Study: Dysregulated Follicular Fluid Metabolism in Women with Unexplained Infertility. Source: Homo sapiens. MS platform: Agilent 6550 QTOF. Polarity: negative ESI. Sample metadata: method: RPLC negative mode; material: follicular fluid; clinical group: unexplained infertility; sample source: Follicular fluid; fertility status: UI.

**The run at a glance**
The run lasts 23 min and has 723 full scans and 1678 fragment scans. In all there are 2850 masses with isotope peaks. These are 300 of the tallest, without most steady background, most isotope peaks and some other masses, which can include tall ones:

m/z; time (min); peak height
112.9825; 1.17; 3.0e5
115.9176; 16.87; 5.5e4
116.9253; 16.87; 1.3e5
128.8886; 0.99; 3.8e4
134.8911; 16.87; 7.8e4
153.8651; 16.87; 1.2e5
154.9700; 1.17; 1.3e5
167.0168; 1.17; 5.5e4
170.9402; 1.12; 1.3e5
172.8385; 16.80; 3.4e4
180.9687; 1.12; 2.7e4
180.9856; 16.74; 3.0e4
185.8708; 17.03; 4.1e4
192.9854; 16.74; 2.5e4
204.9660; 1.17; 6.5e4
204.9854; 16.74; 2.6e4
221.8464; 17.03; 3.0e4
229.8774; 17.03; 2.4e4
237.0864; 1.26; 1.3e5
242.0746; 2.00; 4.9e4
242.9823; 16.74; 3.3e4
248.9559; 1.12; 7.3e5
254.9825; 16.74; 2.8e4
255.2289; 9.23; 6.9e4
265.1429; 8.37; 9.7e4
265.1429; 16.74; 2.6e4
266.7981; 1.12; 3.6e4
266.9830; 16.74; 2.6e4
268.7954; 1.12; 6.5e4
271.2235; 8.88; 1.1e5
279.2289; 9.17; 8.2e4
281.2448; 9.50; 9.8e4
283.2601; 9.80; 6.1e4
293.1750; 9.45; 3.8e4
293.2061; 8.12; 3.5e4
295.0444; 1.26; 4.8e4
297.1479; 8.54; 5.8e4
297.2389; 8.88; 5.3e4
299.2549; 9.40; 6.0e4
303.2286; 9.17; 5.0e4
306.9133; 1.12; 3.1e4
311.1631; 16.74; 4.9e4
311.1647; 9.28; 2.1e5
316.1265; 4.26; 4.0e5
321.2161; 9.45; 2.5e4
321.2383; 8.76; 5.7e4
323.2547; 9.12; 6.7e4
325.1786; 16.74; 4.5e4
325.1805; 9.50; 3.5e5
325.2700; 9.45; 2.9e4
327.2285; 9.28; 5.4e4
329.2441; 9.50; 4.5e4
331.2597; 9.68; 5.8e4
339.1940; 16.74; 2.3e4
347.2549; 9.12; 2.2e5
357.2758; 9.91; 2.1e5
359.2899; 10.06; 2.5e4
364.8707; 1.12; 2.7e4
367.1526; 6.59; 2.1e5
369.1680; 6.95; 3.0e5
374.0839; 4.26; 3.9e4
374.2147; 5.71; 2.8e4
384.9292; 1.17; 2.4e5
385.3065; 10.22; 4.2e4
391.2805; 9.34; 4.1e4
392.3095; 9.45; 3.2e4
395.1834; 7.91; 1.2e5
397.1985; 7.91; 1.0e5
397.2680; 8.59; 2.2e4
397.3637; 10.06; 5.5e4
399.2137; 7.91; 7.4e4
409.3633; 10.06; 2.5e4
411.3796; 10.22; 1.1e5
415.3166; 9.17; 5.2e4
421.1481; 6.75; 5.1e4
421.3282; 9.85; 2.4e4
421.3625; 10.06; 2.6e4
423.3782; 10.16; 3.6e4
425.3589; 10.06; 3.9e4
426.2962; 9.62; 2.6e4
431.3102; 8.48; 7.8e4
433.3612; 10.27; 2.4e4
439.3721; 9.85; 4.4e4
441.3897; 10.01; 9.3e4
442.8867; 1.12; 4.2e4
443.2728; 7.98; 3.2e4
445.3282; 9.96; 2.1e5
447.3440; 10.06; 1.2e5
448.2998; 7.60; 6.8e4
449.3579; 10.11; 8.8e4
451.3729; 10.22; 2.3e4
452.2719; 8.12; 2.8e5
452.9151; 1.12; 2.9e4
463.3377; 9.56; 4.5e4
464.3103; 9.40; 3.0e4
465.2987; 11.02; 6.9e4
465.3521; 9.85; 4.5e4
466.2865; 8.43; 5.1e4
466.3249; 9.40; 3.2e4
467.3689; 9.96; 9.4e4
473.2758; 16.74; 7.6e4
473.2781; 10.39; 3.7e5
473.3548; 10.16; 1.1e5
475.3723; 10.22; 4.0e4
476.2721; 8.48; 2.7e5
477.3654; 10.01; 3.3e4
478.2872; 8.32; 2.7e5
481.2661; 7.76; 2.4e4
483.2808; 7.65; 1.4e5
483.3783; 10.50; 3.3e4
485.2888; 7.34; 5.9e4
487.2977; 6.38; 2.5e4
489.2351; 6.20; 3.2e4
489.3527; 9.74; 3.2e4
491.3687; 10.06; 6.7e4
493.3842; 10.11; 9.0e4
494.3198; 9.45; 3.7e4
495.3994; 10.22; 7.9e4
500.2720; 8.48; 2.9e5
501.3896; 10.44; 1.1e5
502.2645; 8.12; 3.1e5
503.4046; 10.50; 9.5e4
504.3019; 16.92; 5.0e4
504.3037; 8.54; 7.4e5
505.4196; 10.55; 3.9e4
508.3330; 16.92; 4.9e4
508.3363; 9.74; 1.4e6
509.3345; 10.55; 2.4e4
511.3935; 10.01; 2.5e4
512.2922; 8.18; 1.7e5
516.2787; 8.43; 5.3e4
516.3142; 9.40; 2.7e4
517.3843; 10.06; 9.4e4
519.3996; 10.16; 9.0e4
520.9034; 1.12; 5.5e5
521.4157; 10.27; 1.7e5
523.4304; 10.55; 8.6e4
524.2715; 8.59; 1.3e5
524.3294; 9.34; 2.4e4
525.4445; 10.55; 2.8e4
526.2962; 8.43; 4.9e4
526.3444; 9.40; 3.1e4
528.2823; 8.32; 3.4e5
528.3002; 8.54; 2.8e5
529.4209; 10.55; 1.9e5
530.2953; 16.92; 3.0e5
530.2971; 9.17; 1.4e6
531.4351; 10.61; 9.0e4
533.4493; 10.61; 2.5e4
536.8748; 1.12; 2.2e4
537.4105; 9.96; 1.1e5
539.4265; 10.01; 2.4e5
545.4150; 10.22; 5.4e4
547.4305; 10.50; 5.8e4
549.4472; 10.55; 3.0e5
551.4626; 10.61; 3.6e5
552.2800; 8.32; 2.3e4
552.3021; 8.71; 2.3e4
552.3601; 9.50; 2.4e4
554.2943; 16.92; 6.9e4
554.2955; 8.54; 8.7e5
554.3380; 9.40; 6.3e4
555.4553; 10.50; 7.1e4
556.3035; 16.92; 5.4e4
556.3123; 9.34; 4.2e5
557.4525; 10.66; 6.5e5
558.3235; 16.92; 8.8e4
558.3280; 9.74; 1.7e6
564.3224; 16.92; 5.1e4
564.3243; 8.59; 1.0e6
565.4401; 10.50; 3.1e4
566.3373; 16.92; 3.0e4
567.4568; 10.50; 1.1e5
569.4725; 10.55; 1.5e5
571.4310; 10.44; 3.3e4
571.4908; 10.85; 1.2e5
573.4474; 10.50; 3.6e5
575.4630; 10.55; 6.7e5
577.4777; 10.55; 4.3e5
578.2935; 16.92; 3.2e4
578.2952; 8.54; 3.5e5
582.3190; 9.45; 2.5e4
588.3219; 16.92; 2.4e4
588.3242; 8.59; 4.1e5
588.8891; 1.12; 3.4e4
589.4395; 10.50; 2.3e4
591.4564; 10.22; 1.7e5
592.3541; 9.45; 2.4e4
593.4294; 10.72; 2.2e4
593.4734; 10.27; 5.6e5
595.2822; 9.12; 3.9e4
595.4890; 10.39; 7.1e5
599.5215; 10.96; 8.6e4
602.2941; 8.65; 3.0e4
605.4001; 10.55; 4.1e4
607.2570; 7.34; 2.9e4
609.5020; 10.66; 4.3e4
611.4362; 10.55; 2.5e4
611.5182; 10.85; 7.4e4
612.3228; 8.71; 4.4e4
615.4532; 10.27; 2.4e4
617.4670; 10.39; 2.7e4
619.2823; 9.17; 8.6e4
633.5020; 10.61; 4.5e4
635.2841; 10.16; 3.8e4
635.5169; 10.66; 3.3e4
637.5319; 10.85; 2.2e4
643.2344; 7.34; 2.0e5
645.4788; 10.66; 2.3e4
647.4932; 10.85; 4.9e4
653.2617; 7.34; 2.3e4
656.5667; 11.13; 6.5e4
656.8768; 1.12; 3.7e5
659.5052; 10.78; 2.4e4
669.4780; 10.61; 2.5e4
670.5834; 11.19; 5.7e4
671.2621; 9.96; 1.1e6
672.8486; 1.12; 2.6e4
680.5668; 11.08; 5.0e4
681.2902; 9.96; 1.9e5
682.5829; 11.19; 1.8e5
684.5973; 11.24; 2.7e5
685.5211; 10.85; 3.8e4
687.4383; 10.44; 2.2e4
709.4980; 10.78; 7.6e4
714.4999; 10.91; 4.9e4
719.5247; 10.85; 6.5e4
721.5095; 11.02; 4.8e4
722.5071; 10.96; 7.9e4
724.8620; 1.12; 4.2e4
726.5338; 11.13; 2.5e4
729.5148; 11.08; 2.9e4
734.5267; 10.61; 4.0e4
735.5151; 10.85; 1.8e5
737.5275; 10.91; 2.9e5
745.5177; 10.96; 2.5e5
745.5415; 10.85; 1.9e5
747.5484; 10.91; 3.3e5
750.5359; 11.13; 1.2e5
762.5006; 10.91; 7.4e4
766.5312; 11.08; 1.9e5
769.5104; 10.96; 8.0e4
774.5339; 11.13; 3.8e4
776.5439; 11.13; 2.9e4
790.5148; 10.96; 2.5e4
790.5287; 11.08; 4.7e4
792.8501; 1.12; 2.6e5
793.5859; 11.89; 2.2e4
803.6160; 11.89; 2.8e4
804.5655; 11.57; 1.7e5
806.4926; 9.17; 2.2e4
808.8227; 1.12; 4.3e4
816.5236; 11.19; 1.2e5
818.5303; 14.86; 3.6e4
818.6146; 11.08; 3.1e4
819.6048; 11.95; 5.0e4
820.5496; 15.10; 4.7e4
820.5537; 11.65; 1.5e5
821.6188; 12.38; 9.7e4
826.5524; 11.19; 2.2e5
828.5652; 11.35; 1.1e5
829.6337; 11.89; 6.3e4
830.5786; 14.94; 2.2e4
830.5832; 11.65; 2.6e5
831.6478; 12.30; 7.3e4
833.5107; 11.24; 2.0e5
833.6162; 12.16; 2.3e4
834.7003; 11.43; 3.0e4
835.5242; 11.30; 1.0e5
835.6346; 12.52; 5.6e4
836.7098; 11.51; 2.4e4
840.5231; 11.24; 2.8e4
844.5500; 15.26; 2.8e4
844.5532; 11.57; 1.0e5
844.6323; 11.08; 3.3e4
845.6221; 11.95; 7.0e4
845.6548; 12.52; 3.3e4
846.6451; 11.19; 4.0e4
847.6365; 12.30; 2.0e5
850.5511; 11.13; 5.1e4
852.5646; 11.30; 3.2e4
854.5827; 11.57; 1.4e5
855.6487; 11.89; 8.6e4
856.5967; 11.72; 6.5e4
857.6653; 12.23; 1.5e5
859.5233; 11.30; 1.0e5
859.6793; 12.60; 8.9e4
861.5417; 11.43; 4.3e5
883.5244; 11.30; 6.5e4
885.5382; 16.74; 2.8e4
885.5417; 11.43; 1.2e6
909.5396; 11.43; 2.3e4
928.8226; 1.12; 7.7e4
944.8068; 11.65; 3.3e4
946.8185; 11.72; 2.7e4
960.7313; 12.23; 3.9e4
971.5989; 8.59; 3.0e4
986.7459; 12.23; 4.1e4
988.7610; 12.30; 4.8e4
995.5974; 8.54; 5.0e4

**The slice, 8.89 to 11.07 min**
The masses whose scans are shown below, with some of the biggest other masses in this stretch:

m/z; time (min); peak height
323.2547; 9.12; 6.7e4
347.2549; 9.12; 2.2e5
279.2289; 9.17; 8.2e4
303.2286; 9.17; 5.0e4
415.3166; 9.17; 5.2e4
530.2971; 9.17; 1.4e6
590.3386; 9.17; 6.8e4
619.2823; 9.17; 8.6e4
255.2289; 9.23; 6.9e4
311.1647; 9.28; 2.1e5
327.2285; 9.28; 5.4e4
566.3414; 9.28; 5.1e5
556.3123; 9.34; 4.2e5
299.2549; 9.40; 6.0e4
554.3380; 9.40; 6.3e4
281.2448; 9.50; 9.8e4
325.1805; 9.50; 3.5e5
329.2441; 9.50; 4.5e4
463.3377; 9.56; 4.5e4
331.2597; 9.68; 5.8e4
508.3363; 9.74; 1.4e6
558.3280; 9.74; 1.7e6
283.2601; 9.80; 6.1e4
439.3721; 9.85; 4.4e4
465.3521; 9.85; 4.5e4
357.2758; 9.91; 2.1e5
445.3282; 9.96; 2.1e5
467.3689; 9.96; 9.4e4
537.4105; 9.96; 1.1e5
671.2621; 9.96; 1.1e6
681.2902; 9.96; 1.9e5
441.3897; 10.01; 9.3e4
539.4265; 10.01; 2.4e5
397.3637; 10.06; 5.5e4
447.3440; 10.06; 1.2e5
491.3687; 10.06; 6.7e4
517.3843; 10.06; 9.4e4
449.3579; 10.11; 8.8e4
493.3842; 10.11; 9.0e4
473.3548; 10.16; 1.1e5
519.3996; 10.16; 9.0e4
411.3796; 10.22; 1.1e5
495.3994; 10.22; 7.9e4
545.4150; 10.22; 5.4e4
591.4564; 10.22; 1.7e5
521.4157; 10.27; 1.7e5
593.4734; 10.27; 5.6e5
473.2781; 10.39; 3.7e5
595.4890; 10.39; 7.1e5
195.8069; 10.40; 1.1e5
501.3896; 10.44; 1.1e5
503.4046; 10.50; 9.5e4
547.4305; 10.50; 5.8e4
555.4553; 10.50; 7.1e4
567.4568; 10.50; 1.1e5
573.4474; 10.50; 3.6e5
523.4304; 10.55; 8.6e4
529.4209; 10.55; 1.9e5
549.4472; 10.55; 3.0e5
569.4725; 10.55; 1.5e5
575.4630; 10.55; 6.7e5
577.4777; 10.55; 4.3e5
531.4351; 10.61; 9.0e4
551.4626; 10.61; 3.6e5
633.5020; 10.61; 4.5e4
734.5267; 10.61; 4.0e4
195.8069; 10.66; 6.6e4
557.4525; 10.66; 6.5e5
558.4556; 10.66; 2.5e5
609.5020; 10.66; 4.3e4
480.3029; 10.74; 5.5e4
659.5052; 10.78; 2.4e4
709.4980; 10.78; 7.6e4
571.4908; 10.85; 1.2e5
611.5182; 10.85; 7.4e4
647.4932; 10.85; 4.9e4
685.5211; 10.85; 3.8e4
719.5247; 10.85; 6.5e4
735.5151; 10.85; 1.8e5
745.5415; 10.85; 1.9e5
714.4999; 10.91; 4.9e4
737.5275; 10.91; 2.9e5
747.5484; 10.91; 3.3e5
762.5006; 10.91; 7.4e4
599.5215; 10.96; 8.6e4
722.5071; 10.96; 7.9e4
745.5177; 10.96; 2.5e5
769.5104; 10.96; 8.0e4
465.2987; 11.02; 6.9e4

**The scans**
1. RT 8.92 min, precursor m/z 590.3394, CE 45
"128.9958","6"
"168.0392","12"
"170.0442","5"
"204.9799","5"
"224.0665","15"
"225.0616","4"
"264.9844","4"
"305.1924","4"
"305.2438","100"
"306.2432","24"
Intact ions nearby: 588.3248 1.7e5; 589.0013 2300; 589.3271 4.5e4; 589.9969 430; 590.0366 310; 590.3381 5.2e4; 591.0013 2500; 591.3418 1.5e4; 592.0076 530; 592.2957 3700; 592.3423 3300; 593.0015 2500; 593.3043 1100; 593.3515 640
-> Best ion formula, uncertain: C29H53NO9P-. A better scan would help confirm this. Some main peaks are unassigned, so the spectrum may be mixed.

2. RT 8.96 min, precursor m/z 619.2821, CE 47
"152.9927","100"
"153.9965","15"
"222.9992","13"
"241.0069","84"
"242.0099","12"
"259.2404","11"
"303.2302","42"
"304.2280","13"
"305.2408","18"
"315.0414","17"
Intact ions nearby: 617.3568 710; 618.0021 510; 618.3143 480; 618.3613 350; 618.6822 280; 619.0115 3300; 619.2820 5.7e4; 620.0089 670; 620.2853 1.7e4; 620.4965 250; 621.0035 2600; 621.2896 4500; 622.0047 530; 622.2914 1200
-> The ion is C29H48O12P-.

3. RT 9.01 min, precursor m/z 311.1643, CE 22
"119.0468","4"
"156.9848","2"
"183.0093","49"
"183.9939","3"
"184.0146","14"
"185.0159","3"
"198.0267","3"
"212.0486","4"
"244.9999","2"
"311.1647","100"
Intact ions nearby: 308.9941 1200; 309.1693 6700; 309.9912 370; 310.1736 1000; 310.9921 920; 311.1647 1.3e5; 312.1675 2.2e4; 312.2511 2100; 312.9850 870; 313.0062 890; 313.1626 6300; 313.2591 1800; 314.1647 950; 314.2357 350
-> The ion is C17H27O3S-. A better scan would help confirm this.

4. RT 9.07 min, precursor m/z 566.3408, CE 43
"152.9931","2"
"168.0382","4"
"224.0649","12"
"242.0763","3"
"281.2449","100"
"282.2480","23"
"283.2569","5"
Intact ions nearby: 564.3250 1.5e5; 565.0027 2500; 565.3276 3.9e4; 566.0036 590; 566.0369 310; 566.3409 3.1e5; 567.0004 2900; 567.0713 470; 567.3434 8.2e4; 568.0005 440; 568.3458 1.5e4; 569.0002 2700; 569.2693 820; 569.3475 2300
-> A weak lead: LPC 18:1, C26H52NO7P, [M+HCOO]-.
Peak assignments: 281.2449: C18H33O2-

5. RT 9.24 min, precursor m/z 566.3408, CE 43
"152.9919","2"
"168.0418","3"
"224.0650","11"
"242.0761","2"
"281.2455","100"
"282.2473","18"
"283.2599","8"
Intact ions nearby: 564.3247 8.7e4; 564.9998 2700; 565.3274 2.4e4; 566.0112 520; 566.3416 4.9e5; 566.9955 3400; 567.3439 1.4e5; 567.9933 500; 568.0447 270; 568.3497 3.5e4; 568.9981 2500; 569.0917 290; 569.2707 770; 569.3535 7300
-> Lipid LPC 18:1 (C26H52NO7P, [M+HCOO]-); chains and positions are not fixed.
Peak assignments: 281.2455: C18H33O2-

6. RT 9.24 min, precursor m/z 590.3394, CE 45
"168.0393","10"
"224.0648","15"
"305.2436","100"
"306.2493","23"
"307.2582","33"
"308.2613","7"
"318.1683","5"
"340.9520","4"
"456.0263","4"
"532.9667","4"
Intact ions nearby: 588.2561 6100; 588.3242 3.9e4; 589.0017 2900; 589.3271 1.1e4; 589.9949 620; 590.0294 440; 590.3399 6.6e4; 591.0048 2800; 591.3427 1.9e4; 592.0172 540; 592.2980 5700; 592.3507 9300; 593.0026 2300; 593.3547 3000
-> The ion is C27H54NNaO9P-. This ion alone may not settle the call.
Peak assignments: 224.0648: C5H16NNaO5P-; 305.2436: C18H34NaO2-; 307.2582: C18H36NaO2-; 318.1683: C18H24NO4-

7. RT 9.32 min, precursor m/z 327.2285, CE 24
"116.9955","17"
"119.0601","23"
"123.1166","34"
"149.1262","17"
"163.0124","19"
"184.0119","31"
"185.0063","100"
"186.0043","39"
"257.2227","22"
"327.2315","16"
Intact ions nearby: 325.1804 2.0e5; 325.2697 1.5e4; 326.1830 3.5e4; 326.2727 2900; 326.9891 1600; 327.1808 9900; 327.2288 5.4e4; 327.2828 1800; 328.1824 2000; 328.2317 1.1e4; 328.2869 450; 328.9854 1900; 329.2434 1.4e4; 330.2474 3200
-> No annotation.

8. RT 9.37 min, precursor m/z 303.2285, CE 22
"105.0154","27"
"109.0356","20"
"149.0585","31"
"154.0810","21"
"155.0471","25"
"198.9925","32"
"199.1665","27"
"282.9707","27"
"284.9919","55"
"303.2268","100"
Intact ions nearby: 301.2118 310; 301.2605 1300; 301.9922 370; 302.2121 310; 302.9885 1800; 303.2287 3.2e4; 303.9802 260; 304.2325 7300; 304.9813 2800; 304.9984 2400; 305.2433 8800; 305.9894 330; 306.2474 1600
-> This mass peaks at the same time as that of scan 2, which has this ion among its fragments, so it may be a piece broken off in the ion source. From this scan alone: Unknown.

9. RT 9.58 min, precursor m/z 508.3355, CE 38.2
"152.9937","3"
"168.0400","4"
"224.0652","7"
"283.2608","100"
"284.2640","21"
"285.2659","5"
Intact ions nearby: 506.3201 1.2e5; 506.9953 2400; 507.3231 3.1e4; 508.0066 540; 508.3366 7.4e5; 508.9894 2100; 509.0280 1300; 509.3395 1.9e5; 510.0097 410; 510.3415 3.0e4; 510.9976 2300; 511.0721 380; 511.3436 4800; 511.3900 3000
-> Ion C25H51NO7P-, likely [M-H]- of C25H52NO7P; structure open. Class: Glycerophospholipids.
Peak assignments: 283.2608: C18H35O2-
Structure candidates for C25H52NO7P [M-H]-, most likely first: CCCCCCCCCCCCCCCCCC(=O)OCC(O)COP(=O)(O)OCCN(C)C, p=47%; other, p=53%

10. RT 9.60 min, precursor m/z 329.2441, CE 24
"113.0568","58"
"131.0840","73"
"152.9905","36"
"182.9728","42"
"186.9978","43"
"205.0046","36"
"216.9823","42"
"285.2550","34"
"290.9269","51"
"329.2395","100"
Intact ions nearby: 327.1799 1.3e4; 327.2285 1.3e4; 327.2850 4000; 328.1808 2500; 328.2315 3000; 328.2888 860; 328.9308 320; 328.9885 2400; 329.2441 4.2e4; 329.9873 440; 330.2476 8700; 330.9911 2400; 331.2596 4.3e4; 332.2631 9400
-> Losses from the precursor: CO2 to 285.2550.

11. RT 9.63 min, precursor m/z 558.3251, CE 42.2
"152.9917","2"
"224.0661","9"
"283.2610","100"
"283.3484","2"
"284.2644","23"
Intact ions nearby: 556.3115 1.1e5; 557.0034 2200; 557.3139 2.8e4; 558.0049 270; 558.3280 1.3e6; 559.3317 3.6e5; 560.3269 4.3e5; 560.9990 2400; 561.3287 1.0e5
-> Formula candidates: C28H48NO10-, score 0.55.

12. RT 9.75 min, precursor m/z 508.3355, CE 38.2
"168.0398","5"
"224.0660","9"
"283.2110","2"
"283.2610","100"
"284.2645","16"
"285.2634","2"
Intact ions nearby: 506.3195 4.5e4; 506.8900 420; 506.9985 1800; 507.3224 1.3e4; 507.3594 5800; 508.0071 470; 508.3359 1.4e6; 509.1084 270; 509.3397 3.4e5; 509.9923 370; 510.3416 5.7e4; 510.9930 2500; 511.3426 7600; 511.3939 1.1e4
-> Ion C25H51NO7P-, likely [M-H]- of C25H52NO7P; structure open.
Peak assignments: 283.2610: C18H35O2-
Structure candidates for C25H52NO7P [M-H]-, most likely first: CCCCCCCCCCCCCCCCCC(=O)OCC(O)COP(=O)(O)OCCN(C)C, p=47%; other, p=53%

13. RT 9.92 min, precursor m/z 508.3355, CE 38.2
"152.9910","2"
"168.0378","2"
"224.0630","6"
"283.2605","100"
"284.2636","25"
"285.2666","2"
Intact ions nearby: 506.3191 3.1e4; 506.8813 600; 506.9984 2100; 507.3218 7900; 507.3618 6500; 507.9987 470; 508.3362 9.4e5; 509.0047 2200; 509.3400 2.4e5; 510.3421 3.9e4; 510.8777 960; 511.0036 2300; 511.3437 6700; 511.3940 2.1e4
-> Ion C25H51NO7P-, likely [M-H]- of C25H52NO7P; structure open.
Peak assignments: 283.2605: C18H35O2-
Structure candidates for C25H52NO7P [M-H]-, most likely first: CCCCCCCCCCCCCCCCCC(=O)OCC(O)COP(=O)(O)OCCN(C)C, p=47%; other, p=53%

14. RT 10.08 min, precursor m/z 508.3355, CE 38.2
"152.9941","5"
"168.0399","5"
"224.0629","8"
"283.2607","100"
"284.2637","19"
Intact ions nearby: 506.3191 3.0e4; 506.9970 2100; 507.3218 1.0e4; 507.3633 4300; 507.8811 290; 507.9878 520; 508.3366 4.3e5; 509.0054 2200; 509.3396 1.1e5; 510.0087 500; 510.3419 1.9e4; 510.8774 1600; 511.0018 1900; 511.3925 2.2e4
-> Ion C25H51NO7P-, likely [M-H]- of C25H52NO7P; structure open.
Peak assignments: 152.9941: C3H6O5P-; 283.2607: C18H35O2-
Structure candidates for C25H52NO7P [M-H]-, most likely first: CCCCCCCCCCCCCCCCCC(=O)OCC(O)COP(=O)(O)OCCN(C)C, p=47%; other, p=53%

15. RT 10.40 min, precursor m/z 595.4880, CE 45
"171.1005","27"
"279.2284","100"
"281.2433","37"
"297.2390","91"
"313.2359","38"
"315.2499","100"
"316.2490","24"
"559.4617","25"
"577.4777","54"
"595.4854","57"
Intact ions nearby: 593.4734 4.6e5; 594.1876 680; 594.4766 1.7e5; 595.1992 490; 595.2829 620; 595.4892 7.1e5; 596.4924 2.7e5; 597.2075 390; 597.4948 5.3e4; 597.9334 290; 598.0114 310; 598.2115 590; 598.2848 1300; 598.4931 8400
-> Possibly a dimer of the ion at 297.2390. Losses from the precursor: H2O to 577.4777.

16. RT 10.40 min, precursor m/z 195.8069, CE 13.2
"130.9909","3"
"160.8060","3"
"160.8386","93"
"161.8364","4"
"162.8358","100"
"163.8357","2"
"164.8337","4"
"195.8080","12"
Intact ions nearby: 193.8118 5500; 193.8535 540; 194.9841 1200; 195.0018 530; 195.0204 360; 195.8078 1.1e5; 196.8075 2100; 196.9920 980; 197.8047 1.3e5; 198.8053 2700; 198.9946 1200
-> Likely inorganic or metal-containing ion.

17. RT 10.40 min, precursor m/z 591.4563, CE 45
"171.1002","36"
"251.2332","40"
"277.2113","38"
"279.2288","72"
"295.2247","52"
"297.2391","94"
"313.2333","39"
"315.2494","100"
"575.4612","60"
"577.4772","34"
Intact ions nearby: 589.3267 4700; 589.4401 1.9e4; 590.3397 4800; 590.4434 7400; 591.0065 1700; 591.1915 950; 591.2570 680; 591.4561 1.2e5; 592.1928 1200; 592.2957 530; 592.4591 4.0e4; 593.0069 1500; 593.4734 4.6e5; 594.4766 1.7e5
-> Possibly a dimer of the ion at 295.2247.

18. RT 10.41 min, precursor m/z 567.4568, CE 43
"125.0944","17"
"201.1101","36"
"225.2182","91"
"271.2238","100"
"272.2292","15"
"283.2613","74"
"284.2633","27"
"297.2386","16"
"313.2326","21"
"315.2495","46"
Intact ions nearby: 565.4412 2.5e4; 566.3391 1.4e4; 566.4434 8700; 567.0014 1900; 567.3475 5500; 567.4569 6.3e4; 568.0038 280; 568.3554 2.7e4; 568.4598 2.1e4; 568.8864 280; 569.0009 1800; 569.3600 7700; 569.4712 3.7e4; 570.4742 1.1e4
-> Best ion formula, uncertain: C34H63O6-. This ion alone may not settle the call. Some main peaks are unassigned, so the spectrum may be mixed.

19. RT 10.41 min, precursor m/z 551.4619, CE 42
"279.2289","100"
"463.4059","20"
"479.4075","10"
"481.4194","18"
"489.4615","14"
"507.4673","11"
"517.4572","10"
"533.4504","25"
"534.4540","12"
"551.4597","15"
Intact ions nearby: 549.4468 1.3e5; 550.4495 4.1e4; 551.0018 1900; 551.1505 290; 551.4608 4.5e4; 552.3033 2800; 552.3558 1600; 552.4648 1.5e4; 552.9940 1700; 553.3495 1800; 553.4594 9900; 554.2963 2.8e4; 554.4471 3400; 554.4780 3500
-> Losses from the precursor: H2O to 533.4504.

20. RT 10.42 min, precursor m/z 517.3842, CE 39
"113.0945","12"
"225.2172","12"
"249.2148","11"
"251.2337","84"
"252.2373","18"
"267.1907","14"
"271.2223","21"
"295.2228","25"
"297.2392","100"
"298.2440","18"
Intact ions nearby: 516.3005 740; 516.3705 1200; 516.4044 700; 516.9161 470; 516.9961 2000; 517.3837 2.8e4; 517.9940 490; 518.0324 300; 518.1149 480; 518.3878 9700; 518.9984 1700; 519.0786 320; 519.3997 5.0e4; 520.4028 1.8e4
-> No confident match or formula.

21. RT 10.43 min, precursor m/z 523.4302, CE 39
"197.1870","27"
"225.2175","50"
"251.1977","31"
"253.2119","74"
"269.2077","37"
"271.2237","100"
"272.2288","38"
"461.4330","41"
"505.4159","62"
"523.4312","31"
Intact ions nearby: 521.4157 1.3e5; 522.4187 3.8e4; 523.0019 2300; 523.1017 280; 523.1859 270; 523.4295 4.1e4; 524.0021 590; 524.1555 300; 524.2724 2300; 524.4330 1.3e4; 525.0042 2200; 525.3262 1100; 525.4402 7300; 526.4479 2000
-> No annotation.

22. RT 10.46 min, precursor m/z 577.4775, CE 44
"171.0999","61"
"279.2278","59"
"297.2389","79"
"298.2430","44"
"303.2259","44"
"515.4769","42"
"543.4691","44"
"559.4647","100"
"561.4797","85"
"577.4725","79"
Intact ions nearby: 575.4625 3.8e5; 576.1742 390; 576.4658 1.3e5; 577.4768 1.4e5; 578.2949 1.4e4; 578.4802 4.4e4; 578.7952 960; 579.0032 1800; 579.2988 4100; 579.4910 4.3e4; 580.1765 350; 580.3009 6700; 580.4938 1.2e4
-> Losses from the precursor: H2O to 559.4647.

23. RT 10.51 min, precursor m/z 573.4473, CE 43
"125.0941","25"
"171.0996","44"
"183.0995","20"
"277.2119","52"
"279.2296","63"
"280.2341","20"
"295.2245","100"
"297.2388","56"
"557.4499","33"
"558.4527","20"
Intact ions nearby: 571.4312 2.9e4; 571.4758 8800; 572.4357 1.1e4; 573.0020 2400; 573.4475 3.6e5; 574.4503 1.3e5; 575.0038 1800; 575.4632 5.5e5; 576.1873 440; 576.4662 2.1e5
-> No confident match or formula.

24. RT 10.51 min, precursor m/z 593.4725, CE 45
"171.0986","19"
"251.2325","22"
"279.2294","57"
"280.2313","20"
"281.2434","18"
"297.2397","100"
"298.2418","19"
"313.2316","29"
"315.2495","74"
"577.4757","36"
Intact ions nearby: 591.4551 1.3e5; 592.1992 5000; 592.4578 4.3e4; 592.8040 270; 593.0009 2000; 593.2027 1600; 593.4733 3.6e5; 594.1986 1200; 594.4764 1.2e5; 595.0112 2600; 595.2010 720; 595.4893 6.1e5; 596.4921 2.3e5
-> Best ion formula, uncertain: C36H65O6-. This ion alone may not settle the call. Some main peaks are unassigned, so the spectrum may be mixed.

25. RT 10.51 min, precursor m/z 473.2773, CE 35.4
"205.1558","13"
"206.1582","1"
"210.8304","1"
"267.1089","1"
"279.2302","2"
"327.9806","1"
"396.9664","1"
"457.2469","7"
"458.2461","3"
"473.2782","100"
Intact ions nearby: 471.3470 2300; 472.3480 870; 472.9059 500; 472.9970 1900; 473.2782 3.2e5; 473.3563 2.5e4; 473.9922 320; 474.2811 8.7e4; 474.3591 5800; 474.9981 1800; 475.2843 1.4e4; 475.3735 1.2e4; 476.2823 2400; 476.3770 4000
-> The ion is C28H42O4P-. A better scan would help confirm this.

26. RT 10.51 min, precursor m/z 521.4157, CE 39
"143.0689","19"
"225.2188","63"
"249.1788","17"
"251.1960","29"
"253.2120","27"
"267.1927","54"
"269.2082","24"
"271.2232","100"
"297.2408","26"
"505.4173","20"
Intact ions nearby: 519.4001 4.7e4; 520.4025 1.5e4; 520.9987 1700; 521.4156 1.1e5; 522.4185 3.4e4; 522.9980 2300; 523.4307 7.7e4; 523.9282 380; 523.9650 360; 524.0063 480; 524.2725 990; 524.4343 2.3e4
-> Best ion formula, uncertain: C32H57O5-. A better scan would help confirm this. Some main peaks are unassigned, so the spectrum may be mixed.

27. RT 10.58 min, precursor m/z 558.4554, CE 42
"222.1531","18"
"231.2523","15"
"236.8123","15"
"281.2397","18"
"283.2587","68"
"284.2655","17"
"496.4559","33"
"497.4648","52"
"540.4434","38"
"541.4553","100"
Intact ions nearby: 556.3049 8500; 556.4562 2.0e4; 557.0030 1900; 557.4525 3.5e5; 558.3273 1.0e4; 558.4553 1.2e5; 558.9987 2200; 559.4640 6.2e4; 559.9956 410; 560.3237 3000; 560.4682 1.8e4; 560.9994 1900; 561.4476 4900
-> Losses from the precursor: H2O to 540.4434.

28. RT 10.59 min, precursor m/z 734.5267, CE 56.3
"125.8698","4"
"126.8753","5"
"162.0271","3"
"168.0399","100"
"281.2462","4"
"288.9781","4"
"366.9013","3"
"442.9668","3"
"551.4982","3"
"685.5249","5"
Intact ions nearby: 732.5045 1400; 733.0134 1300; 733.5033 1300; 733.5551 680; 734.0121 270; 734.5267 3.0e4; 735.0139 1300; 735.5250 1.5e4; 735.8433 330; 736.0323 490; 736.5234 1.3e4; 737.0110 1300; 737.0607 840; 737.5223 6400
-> Best ion formula, uncertain: C39H77NO9P-. A better scan would help confirm this.

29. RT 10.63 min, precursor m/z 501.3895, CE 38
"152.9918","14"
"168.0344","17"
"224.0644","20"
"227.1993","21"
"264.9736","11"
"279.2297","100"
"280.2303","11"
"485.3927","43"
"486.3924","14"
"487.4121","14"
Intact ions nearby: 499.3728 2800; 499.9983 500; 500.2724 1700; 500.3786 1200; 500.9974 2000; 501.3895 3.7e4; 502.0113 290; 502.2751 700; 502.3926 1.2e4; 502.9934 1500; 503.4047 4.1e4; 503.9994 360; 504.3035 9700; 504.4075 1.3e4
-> Formula candidates: C27H53N2O6-, score 0.14.

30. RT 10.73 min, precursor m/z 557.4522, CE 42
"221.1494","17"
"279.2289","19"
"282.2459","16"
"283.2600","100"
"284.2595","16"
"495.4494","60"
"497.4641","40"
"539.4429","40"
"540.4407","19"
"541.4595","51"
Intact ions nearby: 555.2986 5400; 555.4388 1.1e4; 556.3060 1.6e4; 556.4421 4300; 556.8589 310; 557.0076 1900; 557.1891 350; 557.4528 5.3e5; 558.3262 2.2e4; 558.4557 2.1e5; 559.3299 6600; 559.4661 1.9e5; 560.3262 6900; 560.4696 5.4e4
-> Losses from the precursor: H2O to 539.4429.

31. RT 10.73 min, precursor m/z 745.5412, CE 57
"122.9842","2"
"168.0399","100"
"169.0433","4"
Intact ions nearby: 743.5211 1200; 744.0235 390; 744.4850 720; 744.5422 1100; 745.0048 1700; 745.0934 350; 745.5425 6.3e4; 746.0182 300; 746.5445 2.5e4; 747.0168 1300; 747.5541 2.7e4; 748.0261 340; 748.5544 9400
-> Best ion formula, uncertain: C40H78N2O8P-. This ion alone may not settle the call.

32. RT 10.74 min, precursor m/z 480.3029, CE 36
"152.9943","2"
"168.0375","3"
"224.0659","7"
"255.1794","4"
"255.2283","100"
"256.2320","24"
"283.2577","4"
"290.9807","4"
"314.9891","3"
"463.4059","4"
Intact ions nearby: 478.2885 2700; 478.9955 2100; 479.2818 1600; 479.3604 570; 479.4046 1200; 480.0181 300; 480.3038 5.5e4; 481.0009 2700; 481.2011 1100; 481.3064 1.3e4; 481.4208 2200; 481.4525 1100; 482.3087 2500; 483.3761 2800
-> Best ion formula, uncertain: C23H47NO7P-. Some main peaks are unassigned, so the spectrum may be mixed.

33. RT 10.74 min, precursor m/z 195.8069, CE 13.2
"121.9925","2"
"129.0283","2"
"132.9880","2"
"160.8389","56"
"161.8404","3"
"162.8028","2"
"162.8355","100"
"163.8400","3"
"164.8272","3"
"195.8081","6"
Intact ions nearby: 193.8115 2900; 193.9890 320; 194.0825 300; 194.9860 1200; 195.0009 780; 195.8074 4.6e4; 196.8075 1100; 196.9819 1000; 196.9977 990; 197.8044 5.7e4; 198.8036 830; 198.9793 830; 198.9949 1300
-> Likely inorganic or metal-containing ion.

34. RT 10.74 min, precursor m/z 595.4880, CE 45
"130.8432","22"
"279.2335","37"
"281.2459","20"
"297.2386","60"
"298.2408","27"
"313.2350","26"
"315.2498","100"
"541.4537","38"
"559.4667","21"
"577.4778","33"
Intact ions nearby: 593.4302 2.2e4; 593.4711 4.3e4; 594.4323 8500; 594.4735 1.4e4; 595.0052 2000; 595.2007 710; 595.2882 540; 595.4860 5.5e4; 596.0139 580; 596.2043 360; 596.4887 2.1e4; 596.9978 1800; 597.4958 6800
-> Possibly a dimer of the ion at 297.2386. Losses from the precursor: H2O to 577.4778, 2 H2O to 559.4667, 3 H2O to 541.4537.

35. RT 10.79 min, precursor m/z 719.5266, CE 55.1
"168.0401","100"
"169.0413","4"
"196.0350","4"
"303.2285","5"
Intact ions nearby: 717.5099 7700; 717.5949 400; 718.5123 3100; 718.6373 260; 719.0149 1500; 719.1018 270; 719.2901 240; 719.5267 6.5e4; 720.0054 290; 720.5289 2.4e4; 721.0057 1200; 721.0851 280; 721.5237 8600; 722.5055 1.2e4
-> Best ion formula, uncertain: C38H76N2O8P-. This ion alone may not settle the call.

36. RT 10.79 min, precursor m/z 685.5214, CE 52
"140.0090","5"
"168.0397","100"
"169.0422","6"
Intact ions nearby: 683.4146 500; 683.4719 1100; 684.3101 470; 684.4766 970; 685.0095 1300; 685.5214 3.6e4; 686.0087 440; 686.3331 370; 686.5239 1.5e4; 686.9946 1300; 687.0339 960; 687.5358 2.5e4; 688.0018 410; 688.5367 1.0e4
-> Best ion formula, uncertain: C38H74N2O6P-. A better scan would help confirm this.

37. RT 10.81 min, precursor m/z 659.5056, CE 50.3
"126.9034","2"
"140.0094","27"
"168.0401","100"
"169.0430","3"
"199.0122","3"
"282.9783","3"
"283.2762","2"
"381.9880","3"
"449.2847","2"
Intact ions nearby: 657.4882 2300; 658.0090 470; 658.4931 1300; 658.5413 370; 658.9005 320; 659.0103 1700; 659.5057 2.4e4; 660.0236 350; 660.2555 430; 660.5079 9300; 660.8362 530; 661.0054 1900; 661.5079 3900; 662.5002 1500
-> Best ion formula, uncertain: C36H72N2O6P-. A better scan would help confirm this.

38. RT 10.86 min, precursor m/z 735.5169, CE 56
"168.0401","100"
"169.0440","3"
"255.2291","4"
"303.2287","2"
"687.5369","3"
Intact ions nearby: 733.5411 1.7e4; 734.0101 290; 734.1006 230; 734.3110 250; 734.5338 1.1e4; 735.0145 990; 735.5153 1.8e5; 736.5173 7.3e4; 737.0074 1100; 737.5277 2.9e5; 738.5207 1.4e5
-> Best ion formula, uncertain: C39H77ClN2O6P-.

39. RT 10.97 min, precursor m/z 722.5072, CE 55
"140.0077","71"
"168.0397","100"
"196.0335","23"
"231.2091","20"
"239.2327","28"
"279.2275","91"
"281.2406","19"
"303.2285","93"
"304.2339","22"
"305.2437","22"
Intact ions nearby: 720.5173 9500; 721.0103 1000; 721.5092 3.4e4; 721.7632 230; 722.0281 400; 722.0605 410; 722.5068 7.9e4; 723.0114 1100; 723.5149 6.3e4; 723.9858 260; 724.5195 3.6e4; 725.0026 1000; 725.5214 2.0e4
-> The ion is C41H73NO7P-. A better scan would help confirm this. Some main peaks are unassigned, so the spectrum may be mixed.

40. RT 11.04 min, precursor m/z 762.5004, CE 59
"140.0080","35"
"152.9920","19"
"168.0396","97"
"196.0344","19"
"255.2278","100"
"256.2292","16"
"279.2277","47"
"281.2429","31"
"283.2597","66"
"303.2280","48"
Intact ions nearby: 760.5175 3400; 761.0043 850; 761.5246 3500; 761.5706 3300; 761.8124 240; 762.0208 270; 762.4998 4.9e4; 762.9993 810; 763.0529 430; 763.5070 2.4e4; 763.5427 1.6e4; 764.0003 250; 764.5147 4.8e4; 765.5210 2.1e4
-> No annotation.

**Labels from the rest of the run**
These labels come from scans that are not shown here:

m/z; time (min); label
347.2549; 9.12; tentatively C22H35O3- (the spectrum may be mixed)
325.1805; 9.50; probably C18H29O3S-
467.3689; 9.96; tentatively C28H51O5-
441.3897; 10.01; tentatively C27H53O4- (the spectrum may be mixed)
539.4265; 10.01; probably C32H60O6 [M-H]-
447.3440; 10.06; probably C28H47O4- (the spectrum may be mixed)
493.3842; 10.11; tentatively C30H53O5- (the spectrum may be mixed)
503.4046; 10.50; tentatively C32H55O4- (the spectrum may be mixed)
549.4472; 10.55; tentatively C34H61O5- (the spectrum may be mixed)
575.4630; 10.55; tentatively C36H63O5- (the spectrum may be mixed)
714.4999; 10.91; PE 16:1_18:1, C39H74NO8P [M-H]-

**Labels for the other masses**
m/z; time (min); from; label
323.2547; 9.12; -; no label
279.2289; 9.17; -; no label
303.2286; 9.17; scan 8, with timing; probably an in-source fragment of the molecule that gives 619.2823 (C29H48O12P-)
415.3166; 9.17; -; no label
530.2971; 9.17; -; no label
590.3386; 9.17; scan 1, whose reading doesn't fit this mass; no label
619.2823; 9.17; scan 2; probably C29H48O12P-
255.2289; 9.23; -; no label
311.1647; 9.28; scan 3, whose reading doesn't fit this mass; no label
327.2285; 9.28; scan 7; no label
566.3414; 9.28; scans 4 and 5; LPC 18:1, C26H52NO7P [M+HCOO]-
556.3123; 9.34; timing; probably [M+Cl]- of the molecule that gives 566.3414 (LPC 18:1)
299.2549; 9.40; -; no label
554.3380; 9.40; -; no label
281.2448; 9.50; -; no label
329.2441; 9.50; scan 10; no label
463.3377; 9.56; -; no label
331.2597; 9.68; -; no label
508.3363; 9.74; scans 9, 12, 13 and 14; probably C25H52NO7P [M-H]-
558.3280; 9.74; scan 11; no label
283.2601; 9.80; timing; probably an in-source fragment of the molecule that gives 508.3363 (C25H52NO7P)
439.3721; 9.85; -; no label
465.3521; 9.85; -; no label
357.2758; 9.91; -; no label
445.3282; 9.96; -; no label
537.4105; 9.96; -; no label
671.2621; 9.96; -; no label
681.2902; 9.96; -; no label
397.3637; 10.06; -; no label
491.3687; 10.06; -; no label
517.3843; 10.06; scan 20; no label
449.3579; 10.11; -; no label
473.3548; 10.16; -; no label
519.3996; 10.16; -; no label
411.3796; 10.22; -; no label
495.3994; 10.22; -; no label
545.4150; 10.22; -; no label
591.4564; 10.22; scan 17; no label
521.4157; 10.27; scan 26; tentatively C32H57O5- (the spectrum may be mixed)
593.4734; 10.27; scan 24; tentatively C36H65O6- (the spectrum may be mixed)
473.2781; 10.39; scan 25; probably C28H42O4P-
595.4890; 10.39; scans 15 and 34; no label
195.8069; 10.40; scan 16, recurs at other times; probably an inorganic or metal-containing ion (perhaps background, or a peak's tail)
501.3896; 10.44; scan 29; no label
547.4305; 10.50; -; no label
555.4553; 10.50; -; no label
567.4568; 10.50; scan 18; tentatively C34H63O6- (the spectrum may be mixed)
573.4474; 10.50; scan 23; no label
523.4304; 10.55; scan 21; no label
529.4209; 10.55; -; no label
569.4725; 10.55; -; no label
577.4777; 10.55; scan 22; no label
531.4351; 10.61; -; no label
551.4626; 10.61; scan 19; no label
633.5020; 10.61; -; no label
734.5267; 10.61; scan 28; tentatively C39H77NO9P-
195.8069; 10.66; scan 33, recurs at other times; probably an inorganic or metal-containing ion (perhaps background, or a peak's tail)
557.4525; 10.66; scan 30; no label
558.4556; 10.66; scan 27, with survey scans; probably an isotope peak of 557.4525
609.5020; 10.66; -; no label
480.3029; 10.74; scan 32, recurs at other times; tentatively C23H47NO7P- (the spectrum may be mixed) (perhaps background, or a peak's tail)
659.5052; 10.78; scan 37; tentatively C36H72N2O6P-
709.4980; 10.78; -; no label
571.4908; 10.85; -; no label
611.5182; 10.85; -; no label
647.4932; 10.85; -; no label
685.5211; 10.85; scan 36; tentatively C38H74N2O6P-
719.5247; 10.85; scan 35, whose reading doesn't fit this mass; no label
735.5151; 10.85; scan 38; tentatively C39H77ClN2O6P-
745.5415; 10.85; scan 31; tentatively C40H78N2O8P-
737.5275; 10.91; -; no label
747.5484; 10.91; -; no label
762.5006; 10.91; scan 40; no label
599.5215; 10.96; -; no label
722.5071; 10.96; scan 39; probably C41H73NO7P- (the spectrum may be mixed)
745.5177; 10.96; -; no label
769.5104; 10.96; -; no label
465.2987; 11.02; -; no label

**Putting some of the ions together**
- At 9.28 min, 2 masses probably come from one molecule, LPC 18:1 (C26H52NO7P): 566.3414 [M+HCOO]- and 556.3123 [M+Cl]-.
- At 9.74 min, 2 masses probably come from one molecule, C25H52NO7P: 508.3363 [M-H]- and 283.2601 fragment.